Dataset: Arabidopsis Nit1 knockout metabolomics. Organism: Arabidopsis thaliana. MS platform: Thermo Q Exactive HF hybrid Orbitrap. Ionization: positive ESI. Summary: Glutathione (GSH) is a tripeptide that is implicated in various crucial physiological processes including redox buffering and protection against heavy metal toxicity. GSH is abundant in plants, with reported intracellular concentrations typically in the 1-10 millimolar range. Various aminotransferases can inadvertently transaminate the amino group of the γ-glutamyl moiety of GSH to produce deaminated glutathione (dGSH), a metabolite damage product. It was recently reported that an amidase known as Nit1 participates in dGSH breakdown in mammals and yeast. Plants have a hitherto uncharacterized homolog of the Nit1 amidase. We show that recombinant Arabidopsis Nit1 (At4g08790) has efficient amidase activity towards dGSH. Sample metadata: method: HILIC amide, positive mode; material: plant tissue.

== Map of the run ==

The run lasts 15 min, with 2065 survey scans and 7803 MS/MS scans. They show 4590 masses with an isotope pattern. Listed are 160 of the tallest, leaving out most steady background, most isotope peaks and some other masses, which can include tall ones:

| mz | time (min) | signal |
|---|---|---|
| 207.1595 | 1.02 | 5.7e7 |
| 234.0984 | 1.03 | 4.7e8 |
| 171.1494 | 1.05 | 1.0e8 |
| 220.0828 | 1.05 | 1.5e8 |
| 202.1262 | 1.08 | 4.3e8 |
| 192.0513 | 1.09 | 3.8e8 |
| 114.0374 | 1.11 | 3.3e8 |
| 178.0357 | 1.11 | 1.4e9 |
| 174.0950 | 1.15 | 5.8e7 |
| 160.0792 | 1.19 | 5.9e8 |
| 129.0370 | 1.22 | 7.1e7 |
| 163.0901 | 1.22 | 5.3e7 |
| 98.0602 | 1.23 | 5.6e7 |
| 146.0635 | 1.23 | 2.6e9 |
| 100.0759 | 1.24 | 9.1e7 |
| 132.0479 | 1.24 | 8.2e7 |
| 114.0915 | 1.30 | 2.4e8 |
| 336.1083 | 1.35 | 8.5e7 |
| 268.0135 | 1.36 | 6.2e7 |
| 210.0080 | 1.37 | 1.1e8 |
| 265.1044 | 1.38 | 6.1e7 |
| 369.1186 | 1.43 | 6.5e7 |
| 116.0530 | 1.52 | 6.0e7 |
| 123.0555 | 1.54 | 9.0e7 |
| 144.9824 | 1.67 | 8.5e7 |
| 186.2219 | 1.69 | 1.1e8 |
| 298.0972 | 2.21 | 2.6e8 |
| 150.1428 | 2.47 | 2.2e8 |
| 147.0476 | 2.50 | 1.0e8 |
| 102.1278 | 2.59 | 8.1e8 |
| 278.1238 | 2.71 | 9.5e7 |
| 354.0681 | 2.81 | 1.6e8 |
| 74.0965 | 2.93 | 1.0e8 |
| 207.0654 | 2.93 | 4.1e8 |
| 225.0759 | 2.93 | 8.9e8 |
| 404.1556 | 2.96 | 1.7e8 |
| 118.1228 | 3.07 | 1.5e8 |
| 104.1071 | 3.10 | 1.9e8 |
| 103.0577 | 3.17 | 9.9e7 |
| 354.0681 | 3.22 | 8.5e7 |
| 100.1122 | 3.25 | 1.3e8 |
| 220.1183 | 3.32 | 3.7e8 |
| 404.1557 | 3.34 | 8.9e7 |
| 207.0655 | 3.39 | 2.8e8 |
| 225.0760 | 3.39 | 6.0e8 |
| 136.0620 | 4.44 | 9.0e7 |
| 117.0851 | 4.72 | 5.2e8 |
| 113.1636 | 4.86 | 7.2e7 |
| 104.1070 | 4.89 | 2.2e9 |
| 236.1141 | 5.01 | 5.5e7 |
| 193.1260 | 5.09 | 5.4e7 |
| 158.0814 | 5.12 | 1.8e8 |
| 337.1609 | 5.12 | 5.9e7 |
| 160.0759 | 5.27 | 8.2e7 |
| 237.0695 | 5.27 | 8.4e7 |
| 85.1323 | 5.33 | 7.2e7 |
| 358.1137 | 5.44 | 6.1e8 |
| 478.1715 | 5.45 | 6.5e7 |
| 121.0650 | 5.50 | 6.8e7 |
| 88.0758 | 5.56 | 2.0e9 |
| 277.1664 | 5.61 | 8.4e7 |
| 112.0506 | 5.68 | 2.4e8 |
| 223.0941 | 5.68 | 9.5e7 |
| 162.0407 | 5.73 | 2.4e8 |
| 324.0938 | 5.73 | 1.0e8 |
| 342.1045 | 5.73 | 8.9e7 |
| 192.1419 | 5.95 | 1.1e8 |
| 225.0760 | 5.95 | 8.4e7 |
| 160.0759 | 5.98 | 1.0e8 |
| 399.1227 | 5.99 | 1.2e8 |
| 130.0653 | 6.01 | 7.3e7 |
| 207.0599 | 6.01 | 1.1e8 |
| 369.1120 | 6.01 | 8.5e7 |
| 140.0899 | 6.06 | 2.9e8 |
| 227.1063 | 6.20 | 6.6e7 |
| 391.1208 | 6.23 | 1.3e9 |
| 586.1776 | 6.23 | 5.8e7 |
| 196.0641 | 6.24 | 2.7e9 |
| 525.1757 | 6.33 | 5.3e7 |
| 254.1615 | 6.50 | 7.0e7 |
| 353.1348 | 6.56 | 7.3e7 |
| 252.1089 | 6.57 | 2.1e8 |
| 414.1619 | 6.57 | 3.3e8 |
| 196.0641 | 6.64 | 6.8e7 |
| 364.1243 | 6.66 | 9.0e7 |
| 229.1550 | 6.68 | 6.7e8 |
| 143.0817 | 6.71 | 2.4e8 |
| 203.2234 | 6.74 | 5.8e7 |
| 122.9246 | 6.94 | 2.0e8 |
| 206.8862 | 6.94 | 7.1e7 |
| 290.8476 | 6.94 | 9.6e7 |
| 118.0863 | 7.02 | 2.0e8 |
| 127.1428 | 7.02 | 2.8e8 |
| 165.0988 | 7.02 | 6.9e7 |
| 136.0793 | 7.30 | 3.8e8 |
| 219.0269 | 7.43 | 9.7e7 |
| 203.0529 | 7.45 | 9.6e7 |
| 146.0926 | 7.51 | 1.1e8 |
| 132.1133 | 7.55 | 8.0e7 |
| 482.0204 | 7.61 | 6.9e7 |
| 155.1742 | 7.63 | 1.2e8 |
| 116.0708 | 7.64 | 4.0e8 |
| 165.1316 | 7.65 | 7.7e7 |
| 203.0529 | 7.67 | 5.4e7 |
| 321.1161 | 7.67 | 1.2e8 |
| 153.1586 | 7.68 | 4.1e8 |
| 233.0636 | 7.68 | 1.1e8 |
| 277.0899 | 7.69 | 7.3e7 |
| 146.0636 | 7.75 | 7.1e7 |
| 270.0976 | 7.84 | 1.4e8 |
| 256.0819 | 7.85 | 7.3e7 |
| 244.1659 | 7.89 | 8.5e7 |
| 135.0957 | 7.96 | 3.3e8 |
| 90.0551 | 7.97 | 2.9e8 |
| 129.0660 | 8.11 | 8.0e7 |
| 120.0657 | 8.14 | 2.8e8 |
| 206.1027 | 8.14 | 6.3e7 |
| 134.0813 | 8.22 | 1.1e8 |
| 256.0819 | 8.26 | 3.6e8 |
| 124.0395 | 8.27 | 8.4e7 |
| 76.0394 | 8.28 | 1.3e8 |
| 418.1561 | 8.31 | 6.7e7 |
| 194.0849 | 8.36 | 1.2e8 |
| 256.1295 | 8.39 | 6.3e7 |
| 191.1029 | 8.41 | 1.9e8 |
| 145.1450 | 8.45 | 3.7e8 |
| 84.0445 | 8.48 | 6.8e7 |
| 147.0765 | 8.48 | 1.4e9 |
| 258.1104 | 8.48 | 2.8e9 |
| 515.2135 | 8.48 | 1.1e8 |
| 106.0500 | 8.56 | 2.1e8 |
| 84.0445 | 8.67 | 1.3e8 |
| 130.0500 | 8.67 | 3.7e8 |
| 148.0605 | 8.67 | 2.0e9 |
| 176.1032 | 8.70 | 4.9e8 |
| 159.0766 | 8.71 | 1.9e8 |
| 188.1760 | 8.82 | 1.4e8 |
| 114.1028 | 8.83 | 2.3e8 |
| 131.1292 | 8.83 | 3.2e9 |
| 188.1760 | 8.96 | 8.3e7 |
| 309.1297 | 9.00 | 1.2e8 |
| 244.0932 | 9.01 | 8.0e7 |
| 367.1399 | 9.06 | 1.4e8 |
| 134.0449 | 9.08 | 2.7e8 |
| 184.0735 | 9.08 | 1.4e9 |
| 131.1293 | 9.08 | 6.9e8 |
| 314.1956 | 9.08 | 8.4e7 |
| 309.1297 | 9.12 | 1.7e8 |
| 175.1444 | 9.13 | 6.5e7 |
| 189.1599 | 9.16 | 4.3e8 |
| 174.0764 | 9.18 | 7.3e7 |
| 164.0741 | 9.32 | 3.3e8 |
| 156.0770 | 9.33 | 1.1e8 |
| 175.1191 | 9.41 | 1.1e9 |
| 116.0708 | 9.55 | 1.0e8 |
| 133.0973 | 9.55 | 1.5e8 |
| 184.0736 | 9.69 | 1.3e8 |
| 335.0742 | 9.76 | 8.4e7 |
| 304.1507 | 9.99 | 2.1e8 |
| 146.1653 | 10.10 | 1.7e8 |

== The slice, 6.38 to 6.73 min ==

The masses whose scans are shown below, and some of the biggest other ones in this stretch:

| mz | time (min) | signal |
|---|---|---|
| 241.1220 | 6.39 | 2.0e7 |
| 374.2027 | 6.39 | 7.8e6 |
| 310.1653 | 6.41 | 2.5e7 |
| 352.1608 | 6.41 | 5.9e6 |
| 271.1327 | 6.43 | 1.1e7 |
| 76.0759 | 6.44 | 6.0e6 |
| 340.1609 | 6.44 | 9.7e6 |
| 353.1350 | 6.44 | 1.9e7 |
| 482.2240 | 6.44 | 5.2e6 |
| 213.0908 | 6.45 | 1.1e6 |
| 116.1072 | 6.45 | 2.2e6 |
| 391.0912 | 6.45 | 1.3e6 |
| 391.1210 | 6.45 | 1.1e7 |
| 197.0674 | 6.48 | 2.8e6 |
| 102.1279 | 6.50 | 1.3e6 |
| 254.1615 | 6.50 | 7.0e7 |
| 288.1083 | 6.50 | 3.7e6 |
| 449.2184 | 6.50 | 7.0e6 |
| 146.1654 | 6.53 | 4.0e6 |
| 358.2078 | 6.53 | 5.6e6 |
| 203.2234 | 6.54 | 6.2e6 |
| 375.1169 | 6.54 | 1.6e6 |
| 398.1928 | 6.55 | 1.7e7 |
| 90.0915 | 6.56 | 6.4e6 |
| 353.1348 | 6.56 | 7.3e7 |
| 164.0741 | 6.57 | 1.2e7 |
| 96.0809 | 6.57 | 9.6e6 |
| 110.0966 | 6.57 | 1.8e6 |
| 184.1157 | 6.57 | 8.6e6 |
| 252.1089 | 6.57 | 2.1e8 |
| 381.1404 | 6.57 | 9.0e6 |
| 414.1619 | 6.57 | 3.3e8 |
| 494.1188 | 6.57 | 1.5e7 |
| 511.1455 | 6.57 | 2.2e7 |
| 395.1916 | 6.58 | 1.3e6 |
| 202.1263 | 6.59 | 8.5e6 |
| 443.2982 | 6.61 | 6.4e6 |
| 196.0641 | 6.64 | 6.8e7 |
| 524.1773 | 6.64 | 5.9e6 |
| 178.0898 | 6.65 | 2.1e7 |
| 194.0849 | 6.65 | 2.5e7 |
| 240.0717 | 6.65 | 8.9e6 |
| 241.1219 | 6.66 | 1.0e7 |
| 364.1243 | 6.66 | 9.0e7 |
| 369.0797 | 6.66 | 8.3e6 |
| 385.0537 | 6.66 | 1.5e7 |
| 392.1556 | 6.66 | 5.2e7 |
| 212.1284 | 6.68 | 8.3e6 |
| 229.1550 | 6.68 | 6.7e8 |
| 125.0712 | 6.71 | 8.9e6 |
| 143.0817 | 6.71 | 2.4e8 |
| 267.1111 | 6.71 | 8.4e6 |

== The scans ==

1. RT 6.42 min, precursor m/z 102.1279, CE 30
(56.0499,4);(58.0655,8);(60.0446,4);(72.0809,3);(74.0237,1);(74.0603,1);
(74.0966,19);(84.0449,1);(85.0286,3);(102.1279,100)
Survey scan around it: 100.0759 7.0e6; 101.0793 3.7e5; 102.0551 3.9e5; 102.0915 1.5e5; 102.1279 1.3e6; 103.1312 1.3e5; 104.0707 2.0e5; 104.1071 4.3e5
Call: Neutral losses: C2H4 to 74.0966. Tentatively Triethylamine, CCN(CC)CC (C6H15N, [M+H]+). Estimated probability 0.69.
Candidates for C6H15N [M+H]+, with the chance of each:
Triethylamine, CCN(CC)CC, p=0.69
hexylamine, CCCCCCN, p=0.05
something else, p=0.26

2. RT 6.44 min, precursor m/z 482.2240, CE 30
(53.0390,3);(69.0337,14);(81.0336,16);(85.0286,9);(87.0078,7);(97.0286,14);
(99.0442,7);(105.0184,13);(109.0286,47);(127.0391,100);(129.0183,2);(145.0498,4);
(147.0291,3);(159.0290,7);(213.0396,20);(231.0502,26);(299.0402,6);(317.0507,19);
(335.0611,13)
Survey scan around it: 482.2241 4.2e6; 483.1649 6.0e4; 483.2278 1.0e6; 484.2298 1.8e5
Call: Ion C20H36NO12+, likely [M+NH4]+ of C20H32O12; structure open. Estimated probability 0.99.

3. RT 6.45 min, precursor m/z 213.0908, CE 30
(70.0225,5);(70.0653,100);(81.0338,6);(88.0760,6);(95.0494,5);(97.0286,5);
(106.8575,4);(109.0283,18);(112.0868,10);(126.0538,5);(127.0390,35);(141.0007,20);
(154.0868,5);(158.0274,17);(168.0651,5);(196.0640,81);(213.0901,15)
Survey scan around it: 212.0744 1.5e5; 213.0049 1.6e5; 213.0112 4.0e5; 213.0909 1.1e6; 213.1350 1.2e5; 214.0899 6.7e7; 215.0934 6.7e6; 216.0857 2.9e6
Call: Neutral losses: NH3 to 196.0640. Tentative composition C6H17N2O4S+. This scan alone may not settle the call. Estimated probability 0.83.
Candidates, with the chance of each:
MES, O=S(=O)(O)CCN1CCOCC1 as [M+NH4]+, p=0.26
NCCC(O)CNCCS(=O)(=O)O as [M+H]+ (in silico), p=0.03
NCCCNCC(O)CS(=O)(=O)O as [M+H]+ (in silico), p=0.03
something else, p=0.68

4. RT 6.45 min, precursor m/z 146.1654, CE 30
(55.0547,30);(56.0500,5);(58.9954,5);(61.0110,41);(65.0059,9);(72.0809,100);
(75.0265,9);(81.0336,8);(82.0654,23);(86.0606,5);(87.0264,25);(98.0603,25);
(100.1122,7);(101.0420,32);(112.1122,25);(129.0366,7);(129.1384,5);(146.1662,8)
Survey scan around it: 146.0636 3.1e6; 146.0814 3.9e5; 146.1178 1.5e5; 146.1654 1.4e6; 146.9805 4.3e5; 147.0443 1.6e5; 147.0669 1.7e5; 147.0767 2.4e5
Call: Likely spermidine, NCCCCNCCCN or a close isomer (C7H19N3, [M+H]+). The spectrum may be mixed.

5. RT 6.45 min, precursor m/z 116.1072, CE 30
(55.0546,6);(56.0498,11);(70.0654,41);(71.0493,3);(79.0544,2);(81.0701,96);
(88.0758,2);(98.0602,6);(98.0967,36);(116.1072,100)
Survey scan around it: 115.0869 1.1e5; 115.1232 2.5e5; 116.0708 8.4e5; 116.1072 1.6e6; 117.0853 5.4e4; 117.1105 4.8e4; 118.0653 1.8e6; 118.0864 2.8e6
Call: Composition C6H14NO+; not identified further. Estimated probability 1.00.

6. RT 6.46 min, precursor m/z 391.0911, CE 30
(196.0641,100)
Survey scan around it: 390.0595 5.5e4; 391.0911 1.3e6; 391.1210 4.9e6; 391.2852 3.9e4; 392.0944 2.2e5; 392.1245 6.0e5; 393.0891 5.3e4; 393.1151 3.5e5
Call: Ion C16H20KN2O7+, likely [M+K]+ of C16H20N2O7; structure open. This ion alone may not settle the call. Estimated probability 0.93.

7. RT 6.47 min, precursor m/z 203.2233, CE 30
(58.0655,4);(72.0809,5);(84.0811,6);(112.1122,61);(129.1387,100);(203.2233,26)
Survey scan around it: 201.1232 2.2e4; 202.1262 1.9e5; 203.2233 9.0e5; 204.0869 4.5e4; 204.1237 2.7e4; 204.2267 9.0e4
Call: Ion C10H27N4+, likely [M+H]+ of C10H26N4; structure open. Estimated probability 1.00. Class: Organonitrogen compounds.

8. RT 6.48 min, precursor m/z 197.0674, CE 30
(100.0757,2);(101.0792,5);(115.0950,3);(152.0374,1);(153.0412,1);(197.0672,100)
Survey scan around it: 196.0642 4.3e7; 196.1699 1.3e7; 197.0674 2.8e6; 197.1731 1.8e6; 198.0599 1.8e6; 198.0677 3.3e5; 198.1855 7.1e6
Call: Composition C6H14NO4S+; not identified further. What was isolated is the M+1 isotope of that ion.

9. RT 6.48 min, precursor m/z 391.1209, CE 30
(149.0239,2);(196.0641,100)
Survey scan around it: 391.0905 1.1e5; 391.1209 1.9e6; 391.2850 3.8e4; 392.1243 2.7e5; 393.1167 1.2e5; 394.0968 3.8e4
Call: Likely MES, O=S(=O)(O)CCN1CCOCC1 (C6H13NO4S, [2M+H]+). This ion alone may not settle the call. Estimated probability 0.88.

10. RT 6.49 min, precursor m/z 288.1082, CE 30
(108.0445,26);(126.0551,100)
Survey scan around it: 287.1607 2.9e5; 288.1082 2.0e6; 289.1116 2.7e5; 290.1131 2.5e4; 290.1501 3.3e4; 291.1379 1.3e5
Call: Neutral losses: C6H10O5 to 126.0551, C6H12O6 to 108.0445. Assigned ions: 126.0551 C6H8NO2+, 108.0445 C6H6NO+. Ion C12H18NO7+, likely [M+H]+ of C12H17NO7; structure open. Estimated probability 0.73.
Candidates for C12H17NO7 [M+H]+, with the chance of each:
Innovanamine, Cc1nccc(O)c1OC1OC(CO)C(O)C(O)C1O, p=0.37
COc1ccnc(OC2OC(CO)C(O)C(O)C2O)c1, p=0.05
COc1cccnc1OC1OC(CO)C(O)C(O)C1O, p=0.03
something else, p=0.55

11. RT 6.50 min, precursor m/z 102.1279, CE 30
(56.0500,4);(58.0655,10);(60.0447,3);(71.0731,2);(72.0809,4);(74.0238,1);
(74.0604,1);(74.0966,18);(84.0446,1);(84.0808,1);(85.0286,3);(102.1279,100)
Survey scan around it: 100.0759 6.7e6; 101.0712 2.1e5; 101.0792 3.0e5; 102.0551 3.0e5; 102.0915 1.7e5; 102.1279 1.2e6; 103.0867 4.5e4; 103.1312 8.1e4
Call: Neutral losses: C2H4 to 74.0966. Tentatively Triethylamine, CCN(CC)CC (C6H15N, [M+H]+). Estimated probability 0.52. Class: Organonitrogen compounds.
Candidates for C6H15N [M+H]+, with the chance of each:
Triethylamine, CCN(CC)CC, p=0.52
something else, p=0.48

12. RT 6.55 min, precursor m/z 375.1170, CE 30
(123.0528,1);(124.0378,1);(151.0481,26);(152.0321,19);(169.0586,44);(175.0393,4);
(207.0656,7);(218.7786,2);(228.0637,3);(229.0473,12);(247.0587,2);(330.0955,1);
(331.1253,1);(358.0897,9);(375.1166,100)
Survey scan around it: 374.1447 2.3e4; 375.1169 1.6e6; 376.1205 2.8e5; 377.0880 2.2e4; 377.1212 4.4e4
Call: Ion C16H20N2NaO7+, likely [M+Na]+ of C16H20N2O7; structure open. Estimated probability 0.99. Class: Carboxylic acids and derivatives.
Candidates for C16H20N2O7 [M+Na]+, with the chance of each:
COc1cc(C=CC(=O)NC(CCC(N)=O)C(=O)O)cc(OC)c1O (in silico), p=0.20
something else, p=0.80

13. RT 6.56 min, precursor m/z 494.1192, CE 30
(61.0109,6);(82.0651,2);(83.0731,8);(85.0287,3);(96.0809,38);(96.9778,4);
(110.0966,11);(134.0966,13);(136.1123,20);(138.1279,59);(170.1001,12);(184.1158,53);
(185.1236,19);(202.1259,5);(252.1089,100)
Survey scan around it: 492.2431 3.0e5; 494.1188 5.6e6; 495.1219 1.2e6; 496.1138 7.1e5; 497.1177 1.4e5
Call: Fragment formulas: 184.1158 C10H18NS+, 138.1279 C9H16N+. Likely (Methylsulfinyl)octyl glucosinolate, C[S+]([O-])CCCCCCCCC(=NOS(=O)(=O)O)SC1OC(CO)C(O)C(O)C1O (C16H31NO10S3, [M+H]+). Estimated probability 0.80. Class: Organooxygen compounds.
Candidates for C16H31NO10S3 [M+H]+, with the chance of each:
(Methylsulfinyl)octyl glucosinolate, C[S+]([O-])CCCCCCCCC(=NOS(=O)(=O)O)SC1OC(CO)C(O)C(O)C1O, p=0.80
something else, p=0.20

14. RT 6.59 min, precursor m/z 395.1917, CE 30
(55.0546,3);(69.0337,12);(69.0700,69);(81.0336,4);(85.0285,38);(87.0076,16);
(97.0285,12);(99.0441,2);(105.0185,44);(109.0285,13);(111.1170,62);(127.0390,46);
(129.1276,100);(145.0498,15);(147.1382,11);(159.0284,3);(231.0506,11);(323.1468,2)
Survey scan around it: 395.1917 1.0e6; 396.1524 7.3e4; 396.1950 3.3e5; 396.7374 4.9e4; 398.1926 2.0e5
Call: Ion C17H31O10+, likely [M+H]+ of C17H30O10; structure open. Estimated probability 0.95. Class: Fatty Acyls.

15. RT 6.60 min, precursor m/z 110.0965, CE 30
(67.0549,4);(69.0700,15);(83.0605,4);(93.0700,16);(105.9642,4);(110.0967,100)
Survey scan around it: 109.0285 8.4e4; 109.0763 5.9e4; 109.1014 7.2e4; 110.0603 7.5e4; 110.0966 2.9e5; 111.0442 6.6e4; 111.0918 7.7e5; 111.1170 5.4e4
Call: Appears at about the same time as scan 13, which has this ion among its fragments, so it may be a piece broken off in the ion source. Without that clue: Fragment formulas: 93.0700 C7H9+, 69.0700 C5H9+. Composition C7H12N+; not identified further. Estimated probability 1.00.

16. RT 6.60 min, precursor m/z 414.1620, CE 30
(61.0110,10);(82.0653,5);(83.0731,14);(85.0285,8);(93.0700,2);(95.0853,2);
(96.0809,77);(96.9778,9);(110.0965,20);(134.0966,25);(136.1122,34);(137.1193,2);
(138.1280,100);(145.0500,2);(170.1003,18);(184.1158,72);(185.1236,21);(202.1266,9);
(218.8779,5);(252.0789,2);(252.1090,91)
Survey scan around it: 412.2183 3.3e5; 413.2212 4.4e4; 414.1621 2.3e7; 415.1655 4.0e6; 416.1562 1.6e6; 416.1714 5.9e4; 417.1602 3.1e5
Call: Neutral losses: C6H10O5 to 252.1090. Ion C16H32NO7S2+, likely [M+H]+ of C16H31NO7S2; structure open. Estimated probability 0.76. Class: Organooxygen compounds.
Candidates for C16H31NO7S2 [M+H]+, with the chance of each:
CS(=O)CCCCCCCCC(=NO)SC1OC(CO)C(O)C(O)C1O, p=0.15
something else, p=0.85

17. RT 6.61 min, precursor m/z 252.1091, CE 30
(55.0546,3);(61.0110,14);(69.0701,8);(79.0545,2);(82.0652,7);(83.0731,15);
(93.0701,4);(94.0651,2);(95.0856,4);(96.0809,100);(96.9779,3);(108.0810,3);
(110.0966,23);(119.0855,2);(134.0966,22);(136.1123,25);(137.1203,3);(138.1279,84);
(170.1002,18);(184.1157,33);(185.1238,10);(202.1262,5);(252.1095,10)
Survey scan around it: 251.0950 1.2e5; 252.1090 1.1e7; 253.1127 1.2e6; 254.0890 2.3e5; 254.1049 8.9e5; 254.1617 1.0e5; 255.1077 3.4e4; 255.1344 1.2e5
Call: Appears at about the same time as scan 16, which has this ion among its fragments, so it may be a piece formed before the scan. Going by this scan only: Tentative composition C10H22NO2S2+. This ion alone may not settle the call. Estimated probability 0.87.

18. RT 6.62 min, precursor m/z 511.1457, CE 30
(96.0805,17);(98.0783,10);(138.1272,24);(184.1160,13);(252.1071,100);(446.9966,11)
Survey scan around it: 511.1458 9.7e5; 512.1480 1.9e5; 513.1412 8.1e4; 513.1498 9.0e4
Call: Elutes with scan 13, and the two masses fit one molecule, C16H31NO10S3, as [M+H]+ there and [M+NH4]+ here. So this ion is probably C16H35N2O10S3+.

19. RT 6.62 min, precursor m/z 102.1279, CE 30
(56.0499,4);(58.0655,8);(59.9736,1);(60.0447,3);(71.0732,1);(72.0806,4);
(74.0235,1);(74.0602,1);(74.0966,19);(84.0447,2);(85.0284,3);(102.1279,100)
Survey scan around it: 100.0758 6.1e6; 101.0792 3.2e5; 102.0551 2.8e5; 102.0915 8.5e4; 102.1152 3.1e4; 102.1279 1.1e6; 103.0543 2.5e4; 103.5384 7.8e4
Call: Neutral losses: C2H4 to 74.0966. Tentatively Triethylamine, CCN(CC)CC (C6H15N, [M+H]+). Estimated probability 0.51.
Candidates for C6H15N [M+H]+, with the chance of each:
Triethylamine, CCN(CC)CC, p=0.51
something else, p=0.49

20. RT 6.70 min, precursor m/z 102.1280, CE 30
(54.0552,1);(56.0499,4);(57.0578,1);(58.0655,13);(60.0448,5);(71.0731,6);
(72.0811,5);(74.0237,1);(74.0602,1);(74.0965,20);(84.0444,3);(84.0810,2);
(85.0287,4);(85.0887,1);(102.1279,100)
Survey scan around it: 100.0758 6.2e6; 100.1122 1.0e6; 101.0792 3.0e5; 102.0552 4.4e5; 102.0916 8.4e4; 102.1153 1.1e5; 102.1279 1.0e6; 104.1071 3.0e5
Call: Neutral losses: C2H4 to 74.0965. Fragments: 74.0965 C4H12N+, 72.0811 C4H10N+, 58.0655 C3H8N+. Tentatively Triethylamine, CCN(CC)CC (C6H15N, [M+H]+). Estimated probability 0.51.
Candidates for C6H15N [M+H]+, with the chance of each:
Triethylamine, CCN(CC)CC, p=0.51
something else, p=0.49

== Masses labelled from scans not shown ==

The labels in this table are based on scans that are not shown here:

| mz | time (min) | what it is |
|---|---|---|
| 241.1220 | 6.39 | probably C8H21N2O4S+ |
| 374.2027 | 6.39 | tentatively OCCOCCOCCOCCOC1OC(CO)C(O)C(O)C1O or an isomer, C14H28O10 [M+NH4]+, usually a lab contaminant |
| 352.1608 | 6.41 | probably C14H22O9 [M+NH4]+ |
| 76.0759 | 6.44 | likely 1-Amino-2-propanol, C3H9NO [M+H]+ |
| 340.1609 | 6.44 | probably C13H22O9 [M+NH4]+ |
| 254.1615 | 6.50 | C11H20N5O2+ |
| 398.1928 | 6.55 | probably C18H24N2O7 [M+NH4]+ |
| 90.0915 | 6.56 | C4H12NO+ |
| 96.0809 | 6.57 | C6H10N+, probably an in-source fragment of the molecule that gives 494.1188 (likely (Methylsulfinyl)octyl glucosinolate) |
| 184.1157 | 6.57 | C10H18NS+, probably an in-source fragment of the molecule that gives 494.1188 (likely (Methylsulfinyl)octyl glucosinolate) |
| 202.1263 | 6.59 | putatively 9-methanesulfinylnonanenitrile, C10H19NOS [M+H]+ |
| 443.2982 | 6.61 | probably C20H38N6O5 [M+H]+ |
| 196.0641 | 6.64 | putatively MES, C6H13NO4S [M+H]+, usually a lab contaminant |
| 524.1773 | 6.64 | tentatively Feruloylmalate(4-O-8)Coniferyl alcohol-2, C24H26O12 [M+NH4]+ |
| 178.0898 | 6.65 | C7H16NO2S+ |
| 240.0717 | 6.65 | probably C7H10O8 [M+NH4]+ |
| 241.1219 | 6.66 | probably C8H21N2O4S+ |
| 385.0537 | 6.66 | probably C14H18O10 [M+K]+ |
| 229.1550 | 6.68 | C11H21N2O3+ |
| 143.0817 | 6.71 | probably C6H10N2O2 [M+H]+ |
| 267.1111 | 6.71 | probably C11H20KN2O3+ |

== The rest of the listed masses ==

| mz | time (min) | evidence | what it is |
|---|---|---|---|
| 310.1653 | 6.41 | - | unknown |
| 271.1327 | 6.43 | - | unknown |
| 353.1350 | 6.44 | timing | probably [M+H]+ of the molecule that gives 391.0912 (C16H20N2O7) |
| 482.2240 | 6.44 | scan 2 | probably C20H32O12 [M+NH4]+ |
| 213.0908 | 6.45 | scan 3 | tentatively C6H17N2O4S+ |
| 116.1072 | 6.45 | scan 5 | C6H14NO+ |
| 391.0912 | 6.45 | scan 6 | probably C16H20N2O7 [M+K]+ |
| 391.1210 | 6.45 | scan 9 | likely MES, C6H13NO4S [2M+H]+, usually a lab contaminant |
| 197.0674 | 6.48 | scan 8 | perhaps an isotope peak of C6H14NO4S+ |
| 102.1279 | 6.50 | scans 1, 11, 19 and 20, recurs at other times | tentatively Triethylamine, C6H15N [M+H]+, usually a lab contaminant (perhaps background, or a peak's tail) |
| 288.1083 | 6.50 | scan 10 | probably C12H17NO7 [M+H]+ |
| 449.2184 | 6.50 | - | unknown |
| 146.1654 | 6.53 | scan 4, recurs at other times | likely spermidine or an isomer, C7H19N3 [M+H]+ (the spectrum may be mixed) (perhaps background, or a peak's tail) |
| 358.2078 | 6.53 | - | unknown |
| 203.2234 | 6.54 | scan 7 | probably C10H26N4 [M+H]+ |
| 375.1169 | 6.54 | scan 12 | probably C16H20N2O7 [M+Na]+ |
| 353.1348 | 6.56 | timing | probably [M+H]+ of the molecule that gives 375.1169 (C16H20N2O7) |
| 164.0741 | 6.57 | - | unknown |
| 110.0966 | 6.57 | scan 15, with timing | C7H12N+, probably an in-source fragment of the molecule that gives 494.1188 (likely (Methylsulfinyl)octyl glucosinolate) |
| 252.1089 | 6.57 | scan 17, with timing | C10H22NO2S2+, probably an in-source fragment of the molecule that gives 414.1619 (C16H31NO7S2) |
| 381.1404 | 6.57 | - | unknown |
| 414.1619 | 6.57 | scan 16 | probably C16H31NO7S2 [M+H]+ |
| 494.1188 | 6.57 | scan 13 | likely (Methylsulfinyl)octyl glucosinolate, C16H31NO10S3 [M+H]+ |
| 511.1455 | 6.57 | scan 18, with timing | probably [M+NH4]+ of the molecule that gives 494.1188 (likely (Methylsulfinyl)octyl glucosinolate) |
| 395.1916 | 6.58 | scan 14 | probably C17H30O10 [M+H]+ |
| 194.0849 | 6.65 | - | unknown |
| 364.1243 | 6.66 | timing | probably [M+NH4]+ of the molecule that gives 385.0537 (C14H18O10) |
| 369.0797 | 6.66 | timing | probably [M+Na]+ of the molecule that gives 385.0537 (C14H18O10) |
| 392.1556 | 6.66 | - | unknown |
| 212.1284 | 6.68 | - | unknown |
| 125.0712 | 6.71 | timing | probably [M+H-H2O]+ of the molecule that gives 143.0817 (C6H10N2O2) |

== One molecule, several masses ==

- At 6.45 min, 2 masses probably come from one molecule, C16H20N2O7: 391.0912 [M+K]+ and 353.1350 [M+H]+.
- At 6.54 min, 2 masses probably come from one molecule, C16H20N2O7: 375.1169 [M+Na]+ and 353.1348 [M+H]+.
- At 6.57 min, 5 masses probably come from one molecule, likely (Methylsulfinyl)octyl glucosinolate (C16H31NO10S3): 494.1188 [M+H]+, 511.1455 [M+NH4]+, 96.0809 fragment, 110.0966 fragment and 184.1157 fragment.
- At 6.57 min, 2 masses probably come from one molecule, C16H31NO7S2: 414.1619 [M+H]+ and 252.1089 fragment.
- At 6.66 min, 3 masses probably come from one molecule, C14H18O10: 385.0537 [M+K]+, 369.0797 [M+Na]+ and 364.1243 [M+NH4]+.
- At 6.71 min, 2 masses probably come from one molecule, C6H10N2O2: 143.0817 [M+H]+ and 125.0712 [M+H-H2O]+.